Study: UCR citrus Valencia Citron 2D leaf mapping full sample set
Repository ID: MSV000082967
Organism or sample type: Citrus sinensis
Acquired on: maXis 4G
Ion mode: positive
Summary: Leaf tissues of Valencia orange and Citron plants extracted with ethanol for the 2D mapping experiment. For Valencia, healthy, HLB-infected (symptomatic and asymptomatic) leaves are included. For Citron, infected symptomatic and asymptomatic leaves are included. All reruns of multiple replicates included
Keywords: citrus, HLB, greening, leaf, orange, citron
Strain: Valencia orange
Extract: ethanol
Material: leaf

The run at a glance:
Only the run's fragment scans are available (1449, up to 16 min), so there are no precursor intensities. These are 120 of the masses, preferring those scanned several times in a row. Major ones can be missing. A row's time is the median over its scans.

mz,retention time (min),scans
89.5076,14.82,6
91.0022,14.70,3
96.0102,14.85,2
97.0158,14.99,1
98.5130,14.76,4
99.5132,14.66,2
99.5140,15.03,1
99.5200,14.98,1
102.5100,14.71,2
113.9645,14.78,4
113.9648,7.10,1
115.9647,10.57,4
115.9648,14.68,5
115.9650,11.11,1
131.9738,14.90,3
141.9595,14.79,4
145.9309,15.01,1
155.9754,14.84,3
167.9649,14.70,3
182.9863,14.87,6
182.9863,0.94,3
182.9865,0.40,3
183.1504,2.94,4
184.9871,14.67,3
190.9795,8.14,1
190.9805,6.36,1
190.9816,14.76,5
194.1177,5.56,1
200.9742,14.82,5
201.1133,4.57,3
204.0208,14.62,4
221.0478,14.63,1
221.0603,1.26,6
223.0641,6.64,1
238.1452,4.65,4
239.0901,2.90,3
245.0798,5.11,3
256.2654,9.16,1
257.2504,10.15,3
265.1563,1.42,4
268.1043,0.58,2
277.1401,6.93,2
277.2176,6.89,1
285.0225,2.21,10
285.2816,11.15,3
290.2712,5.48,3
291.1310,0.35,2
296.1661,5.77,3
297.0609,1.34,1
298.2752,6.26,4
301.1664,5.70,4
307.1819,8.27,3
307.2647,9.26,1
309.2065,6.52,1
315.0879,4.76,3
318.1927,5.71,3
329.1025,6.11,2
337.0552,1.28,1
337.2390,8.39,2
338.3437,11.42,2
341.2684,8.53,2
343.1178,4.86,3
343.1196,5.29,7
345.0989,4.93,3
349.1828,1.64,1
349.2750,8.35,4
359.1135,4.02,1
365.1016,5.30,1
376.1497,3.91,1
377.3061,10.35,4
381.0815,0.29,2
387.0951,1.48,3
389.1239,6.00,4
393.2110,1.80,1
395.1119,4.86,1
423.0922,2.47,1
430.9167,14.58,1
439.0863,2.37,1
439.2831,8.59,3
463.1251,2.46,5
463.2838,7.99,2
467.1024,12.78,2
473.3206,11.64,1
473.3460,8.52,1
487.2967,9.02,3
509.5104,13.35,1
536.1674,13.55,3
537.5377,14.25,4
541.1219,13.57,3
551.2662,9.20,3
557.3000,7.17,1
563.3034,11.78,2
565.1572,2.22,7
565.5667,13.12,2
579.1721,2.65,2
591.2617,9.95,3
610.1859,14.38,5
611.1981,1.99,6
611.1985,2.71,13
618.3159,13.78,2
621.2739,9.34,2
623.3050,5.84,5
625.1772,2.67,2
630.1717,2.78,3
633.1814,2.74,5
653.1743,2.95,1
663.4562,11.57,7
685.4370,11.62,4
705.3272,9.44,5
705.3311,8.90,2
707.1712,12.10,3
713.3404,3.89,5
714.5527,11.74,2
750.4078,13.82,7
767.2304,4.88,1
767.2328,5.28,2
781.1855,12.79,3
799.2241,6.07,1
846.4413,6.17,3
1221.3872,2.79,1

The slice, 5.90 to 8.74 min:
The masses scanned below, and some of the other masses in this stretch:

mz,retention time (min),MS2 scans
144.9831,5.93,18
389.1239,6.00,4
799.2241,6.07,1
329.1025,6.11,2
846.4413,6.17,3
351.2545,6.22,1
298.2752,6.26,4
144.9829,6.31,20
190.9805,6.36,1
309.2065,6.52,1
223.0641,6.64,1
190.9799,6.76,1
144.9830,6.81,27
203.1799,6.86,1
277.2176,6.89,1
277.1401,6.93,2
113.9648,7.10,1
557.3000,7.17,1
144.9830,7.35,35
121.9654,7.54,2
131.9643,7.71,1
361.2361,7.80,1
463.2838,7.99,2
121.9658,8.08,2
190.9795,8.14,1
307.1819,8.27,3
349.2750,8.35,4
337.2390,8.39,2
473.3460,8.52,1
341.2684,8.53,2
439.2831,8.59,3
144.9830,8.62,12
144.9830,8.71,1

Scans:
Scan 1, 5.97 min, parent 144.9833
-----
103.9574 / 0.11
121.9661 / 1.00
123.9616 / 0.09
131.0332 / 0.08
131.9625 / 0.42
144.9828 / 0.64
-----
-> Ion formula probably C5H2N2NaS+. This scan alone may not settle the call. Much of the strong signal is not assigned to this ion.

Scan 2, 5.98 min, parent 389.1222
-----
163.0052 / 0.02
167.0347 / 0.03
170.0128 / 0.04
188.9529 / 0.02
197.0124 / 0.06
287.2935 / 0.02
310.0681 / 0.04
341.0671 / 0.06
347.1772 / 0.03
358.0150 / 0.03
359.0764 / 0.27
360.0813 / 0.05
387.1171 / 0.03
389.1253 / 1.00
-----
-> Likely formula C20H20O8 ([M+H]+, ion C20H21O8+).
Chance of each structure for C20H20O8 [M+H]+:
- UNII-8YB4C23QVN, COc1ccc(-c2cc(=O)c3c(OC)c(OC)c(O)c(OC)c3o2)cc1OC 0.15
- 5-Demethylnobiletin, COc1ccc(-c2cc(=O)c3c(O)c(OC)c(OC)c(OC)c3o2)cc1OC 0.08
- COc1ccc(-c2cc(=O)c3c(OC)c(OC)c(OC)c(O)c3o2)cc1OC 0.04
- none of these 0.73
Peak formulas, by exact mass:
- 167.0347 C8H7O4+
- 341.0671 C18H13O7+
- 359.0764 C18H15O8+ (C2H6 lost)
- 389.1253 C20H21O8+ (precursor)

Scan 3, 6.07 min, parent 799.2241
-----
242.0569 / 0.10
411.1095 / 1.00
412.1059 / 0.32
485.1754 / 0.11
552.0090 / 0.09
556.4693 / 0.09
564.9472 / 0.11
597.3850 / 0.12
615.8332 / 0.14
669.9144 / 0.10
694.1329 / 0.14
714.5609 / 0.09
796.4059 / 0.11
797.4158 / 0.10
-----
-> Appears at about the same time as scan 2, and the two masses fit one molecule, C20H20O8, as [M+H]+ there and [2M+Na]+ here. So this ion is probably C40H40NaO16+.

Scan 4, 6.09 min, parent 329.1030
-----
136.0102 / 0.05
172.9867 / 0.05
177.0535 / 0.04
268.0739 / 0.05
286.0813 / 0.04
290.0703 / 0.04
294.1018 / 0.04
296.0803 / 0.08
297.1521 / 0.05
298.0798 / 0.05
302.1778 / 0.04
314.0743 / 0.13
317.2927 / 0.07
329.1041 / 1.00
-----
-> The ion is C18H17O6+. This scan alone may not settle the call.

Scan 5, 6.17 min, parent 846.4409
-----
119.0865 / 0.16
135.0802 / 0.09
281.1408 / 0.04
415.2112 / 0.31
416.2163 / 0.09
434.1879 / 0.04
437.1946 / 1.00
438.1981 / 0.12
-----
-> Tentatively Dimethyldibenzylidene sorbitol, Cc1ccc(C2OC3COC(c4ccc(C)c(C)c4)OC3C(C(O)CO)O2)cc1C or a related isomer (C24H30O6, [2M+NH4]+). Another ion of the same compound would help confirm this.
Peak formulas, by exact mass:
- 119.0865 C9H11+
- 135.0802 C9H11O+
- 415.2112 C24H31O6+
- 434.1879 C33H24N+
- 437.1946 C26H29O6+

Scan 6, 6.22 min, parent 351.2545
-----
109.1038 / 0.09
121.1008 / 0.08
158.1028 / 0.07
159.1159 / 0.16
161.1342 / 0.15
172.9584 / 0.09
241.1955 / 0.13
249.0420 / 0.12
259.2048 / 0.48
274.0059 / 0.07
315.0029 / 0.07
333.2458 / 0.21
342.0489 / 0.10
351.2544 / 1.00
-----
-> Tentatively the lipid MG 18:4 (C21H34O4, [M+H]+).

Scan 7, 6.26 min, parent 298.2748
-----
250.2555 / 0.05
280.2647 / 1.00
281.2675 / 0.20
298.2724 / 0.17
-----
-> Likely formula C18H35NO2 ([M+H]+, ion C18H36NO2+). This scan alone may not settle the call.
Peak formulas, by exact mass:
- 280.2647 C18H34NO+ (H2O lost)
- 298.2724 C18H36NO2+ (precursor)

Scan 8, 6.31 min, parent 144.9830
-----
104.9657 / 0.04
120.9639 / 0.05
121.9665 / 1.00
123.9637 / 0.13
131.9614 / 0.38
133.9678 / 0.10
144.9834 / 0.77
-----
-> Likely inorganic or metal-containing ion.

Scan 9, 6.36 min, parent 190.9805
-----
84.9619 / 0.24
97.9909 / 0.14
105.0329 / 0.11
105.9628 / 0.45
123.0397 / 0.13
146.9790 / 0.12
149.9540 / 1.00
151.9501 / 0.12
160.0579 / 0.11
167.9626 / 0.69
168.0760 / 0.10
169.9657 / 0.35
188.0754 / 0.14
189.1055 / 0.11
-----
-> Likely inorganic or metal-containing ion. This scan alone may not settle the call.

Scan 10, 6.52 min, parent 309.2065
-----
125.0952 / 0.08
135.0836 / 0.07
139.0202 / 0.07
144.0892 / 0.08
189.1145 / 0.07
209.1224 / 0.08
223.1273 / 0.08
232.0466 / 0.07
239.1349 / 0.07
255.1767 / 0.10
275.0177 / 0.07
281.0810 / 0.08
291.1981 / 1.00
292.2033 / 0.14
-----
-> The ion is C18H29O4+. This scan alone may not settle the call.

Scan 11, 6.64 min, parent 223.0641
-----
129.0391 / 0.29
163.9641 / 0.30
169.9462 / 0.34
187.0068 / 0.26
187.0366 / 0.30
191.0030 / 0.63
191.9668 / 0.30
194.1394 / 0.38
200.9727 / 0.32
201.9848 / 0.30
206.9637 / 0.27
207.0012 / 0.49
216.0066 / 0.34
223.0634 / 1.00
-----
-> Likely siloxane background ion. This scan alone may not settle the call.

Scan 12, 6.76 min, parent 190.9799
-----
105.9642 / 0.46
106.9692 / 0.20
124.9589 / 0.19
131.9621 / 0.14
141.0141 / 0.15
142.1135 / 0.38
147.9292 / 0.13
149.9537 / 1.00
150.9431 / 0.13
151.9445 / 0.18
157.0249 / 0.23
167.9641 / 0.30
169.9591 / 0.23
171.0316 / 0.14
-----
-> Likely inorganic or metal-containing ion. This scan alone may not settle the call.

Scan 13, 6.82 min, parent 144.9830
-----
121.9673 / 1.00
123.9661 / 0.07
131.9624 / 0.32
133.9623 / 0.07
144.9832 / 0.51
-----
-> Likely inorganic or metal-containing ion.

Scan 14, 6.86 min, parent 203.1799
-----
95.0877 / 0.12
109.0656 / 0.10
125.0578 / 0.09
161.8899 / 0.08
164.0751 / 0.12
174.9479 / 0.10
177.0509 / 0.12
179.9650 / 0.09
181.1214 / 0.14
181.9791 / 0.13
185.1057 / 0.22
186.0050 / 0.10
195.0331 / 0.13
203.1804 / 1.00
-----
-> Ion formula probably C15H23+. This scan alone may not settle the call. Much of the strong signal is not assigned to this ion.

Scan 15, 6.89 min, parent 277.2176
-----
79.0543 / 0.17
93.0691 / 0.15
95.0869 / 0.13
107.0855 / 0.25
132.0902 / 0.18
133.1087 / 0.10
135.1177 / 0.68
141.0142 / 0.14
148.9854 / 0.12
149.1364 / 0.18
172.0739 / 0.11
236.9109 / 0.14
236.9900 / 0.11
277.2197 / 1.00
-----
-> Tentative formulas, best first: C18H29O2+ 0.35.

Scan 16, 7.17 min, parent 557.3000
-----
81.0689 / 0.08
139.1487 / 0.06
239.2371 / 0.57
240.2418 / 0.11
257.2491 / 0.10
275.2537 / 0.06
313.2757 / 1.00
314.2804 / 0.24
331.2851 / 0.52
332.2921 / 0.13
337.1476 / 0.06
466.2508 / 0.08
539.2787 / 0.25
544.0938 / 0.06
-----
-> Ion formula probably C25H49O11S+. This scan alone may not settle the call.

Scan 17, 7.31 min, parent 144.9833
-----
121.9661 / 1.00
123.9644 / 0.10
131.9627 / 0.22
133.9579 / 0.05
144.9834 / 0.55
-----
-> Ion formula probably C5H2N2NaS+. This scan alone may not settle the call. Much of the strong signal is not assigned to this ion.

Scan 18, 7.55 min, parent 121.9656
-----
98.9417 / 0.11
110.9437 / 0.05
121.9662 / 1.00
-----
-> Likely inorganic or metal-containing ion. This scan alone may not settle the call.

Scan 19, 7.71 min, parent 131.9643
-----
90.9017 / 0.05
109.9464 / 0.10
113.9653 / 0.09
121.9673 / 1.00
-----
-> Likely inorganic or metal-containing ion. This scan alone may not settle the call.

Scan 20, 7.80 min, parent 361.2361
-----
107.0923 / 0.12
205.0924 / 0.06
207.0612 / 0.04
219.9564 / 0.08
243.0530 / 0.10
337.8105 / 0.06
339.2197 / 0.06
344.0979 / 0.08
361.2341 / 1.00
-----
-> Ion formula probably C20H34NaO4+. This scan alone may not settle the call.

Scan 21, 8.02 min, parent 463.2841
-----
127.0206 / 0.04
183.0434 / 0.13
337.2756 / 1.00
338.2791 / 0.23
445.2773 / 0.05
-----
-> Tentatively CCCCCC=CCC=CCCCCCCCC(=O)OCC(O)COP(=O)(O)OCC or a related isomer (C23H43O7P, [M+H]+). Class: Glycerophospholipids.
Chance of each structure for C23H43O7P [M+H]+:
- CCCCCC=CCC=CCCCCCCCC(=O)OCC(O)COP(=O)(O)OCC 0.41
- CCCCCC=CCC=CCCCCCCCC(=O)OC(CO)COP(=O)(O)OCC (in silico) 0.05
- none of these 0.54
Peak formulas, by exact mass:
- 183.0434 C12H7O2+
- 337.2756 C21H37O3+ (C2H7O4P lost)

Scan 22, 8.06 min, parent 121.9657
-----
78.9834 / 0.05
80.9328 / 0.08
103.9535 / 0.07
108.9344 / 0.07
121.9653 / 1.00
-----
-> Likely inorganic or metal-containing ion. This scan alone may not settle the call.

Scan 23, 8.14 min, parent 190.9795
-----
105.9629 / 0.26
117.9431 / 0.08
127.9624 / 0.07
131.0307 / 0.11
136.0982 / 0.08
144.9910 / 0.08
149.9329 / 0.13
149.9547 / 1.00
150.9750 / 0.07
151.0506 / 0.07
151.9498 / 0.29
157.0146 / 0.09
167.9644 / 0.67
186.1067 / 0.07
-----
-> Likely inorganic or metal-containing ion.

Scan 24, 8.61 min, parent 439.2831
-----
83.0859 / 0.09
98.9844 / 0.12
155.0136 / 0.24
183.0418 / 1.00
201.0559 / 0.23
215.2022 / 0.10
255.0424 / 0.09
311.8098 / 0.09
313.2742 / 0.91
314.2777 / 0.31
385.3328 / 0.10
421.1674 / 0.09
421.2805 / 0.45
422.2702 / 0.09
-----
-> Ion formula probably C21H44O7P+.
Chance of each structure for C21H43O7P [M+H]+:
- CCCCCCCCCCCCCCCC(=O)OCC(O)COP(=O)(O)OCC 0.40
- CCCCCCCCCCCCCCCC(=O)OCC(O)COP(=O)(OC)OC 0.14
- none of these 0.46
Peak formulas, by exact mass:
- 83.0859 C6H11+
- 98.9844 H4O4P+
- 183.0418 C5H12O5P+
- 313.2742 C19H37O3+ (C2H7O4P lost)

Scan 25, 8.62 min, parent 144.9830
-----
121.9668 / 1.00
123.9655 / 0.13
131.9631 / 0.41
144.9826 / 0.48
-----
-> Ion formula probably C5H2N2NaS+. This scan alone may not settle the call. Much of the strong signal is not assigned to this ion.

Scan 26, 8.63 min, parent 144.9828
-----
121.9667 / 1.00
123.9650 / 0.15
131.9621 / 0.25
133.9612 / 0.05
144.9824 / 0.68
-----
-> Ion formula probably C2H7ClO3P+. This scan alone may not settle the call. Much of the strong signal is not assigned to this ion.

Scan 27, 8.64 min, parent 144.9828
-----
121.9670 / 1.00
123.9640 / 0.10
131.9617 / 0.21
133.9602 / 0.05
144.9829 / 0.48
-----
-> Ion formula probably C5H2N2NaS+. This scan alone may not settle the call. Much of the strong signal is not assigned to this ion.

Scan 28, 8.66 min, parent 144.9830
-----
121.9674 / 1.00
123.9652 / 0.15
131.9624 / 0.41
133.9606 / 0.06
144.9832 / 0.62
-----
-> Ion formula probably C5H2N2NaS+. This scan alone may not settle the call. Much of the strong signal is not assigned to this ion.

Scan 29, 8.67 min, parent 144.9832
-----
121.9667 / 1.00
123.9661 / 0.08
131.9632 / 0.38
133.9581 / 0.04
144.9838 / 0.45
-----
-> Ion formula probably C5H2N2NaS+. This scan alone may not settle the call. Much of the strong signal is not assigned to this ion.

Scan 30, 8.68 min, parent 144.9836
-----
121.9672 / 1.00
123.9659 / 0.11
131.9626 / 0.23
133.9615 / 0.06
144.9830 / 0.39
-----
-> Ion formula probably C5H2N2NaS+. This scan alone may not settle the call. Much of the strong signal is not assigned to this ion.

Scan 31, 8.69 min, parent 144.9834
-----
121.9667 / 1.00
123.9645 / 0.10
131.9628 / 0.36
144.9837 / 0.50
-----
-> Ion formula probably C5H2N2NaS+. This scan alone may not settle the call. Much of the strong signal is not assigned to this ion.

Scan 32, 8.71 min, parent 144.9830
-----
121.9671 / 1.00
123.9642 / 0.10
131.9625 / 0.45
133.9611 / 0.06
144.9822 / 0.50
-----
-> Ion formula probably C5H2N2NaS+. This scan alone may not settle the call. Much of the strong signal is not assigned to this ion.

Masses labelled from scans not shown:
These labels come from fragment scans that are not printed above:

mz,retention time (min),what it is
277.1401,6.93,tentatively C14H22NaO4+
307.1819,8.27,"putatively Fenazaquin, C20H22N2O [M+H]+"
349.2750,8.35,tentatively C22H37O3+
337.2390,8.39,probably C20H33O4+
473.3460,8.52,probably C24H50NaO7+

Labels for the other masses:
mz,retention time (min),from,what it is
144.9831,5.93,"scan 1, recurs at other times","tentatively C5H2N2NaS+ (the spectrum may be mixed) (perhaps background, or a peak's tail)"
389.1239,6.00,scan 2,probably C20H20O8 [M+H]+
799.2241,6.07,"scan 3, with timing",probably [2M+Na]+ of the molecule that gives 389.1239 (C20H20O8)
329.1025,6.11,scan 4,probably C18H17O6+
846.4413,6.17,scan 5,"tentatively Dimethyldibenzylidene sorbitol or an isomer, C24H30O6 [2M+NH4]+"
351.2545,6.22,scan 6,"tentatively MG 18:4, C21H34O4 [M+H]+"
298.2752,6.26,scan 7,probably C18H35NO2 [M+H]+
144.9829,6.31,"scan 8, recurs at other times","probably an inorganic or metal-containing ion (perhaps background, or a peak's tail)"
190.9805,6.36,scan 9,probably an inorganic or metal-containing ion
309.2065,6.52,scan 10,probably C18H29O4+
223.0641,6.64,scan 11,probably a siloxane background ion
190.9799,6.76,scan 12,probably an inorganic or metal-containing ion
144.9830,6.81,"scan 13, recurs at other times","probably an inorganic or metal-containing ion (perhaps background, or a peak's tail)"
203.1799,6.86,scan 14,tentatively C15H23+ (the spectrum may be mixed)
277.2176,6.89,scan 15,unlabelled
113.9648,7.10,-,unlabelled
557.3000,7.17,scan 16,tentatively C25H49O11S+
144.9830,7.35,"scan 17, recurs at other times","tentatively C5H2N2NaS+ (the spectrum may be mixed) (perhaps background, or a peak's tail)"
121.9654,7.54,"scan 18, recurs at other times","probably an inorganic or metal-containing ion (perhaps background, or a peak's tail)"
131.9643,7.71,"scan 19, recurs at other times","probably an inorganic or metal-containing ion (perhaps background, or a peak's tail)"
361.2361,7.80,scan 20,tentatively C20H34NaO4+
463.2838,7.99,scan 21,"tentatively CCCCCC=CCC=CCCCCCCCC(=O)OCC(O)COP(=O)(O)OCC or an isomer, C23H43O7P [M+H]+"
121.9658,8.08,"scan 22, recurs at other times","probably an inorganic or metal-containing ion (perhaps background, or a peak's tail)"
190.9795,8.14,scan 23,probably an inorganic or metal-containing ion
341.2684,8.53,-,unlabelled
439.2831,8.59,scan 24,tentatively C21H44O7P+
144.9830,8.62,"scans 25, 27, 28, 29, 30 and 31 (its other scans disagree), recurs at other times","tentatively C5H2N2NaS+ (the spectrum may be mixed) (perhaps background, or a peak's tail)"
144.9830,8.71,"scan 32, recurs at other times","tentatively C5H2N2NaS+ (the spectrum may be mixed) (perhaps background, or a peak's tail)"

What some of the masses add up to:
- At 6.00 min, 2 masses probably come from one molecule, C20H20O8: 389.1239 [M+H]+ and 799.2241 [2M+Na]+.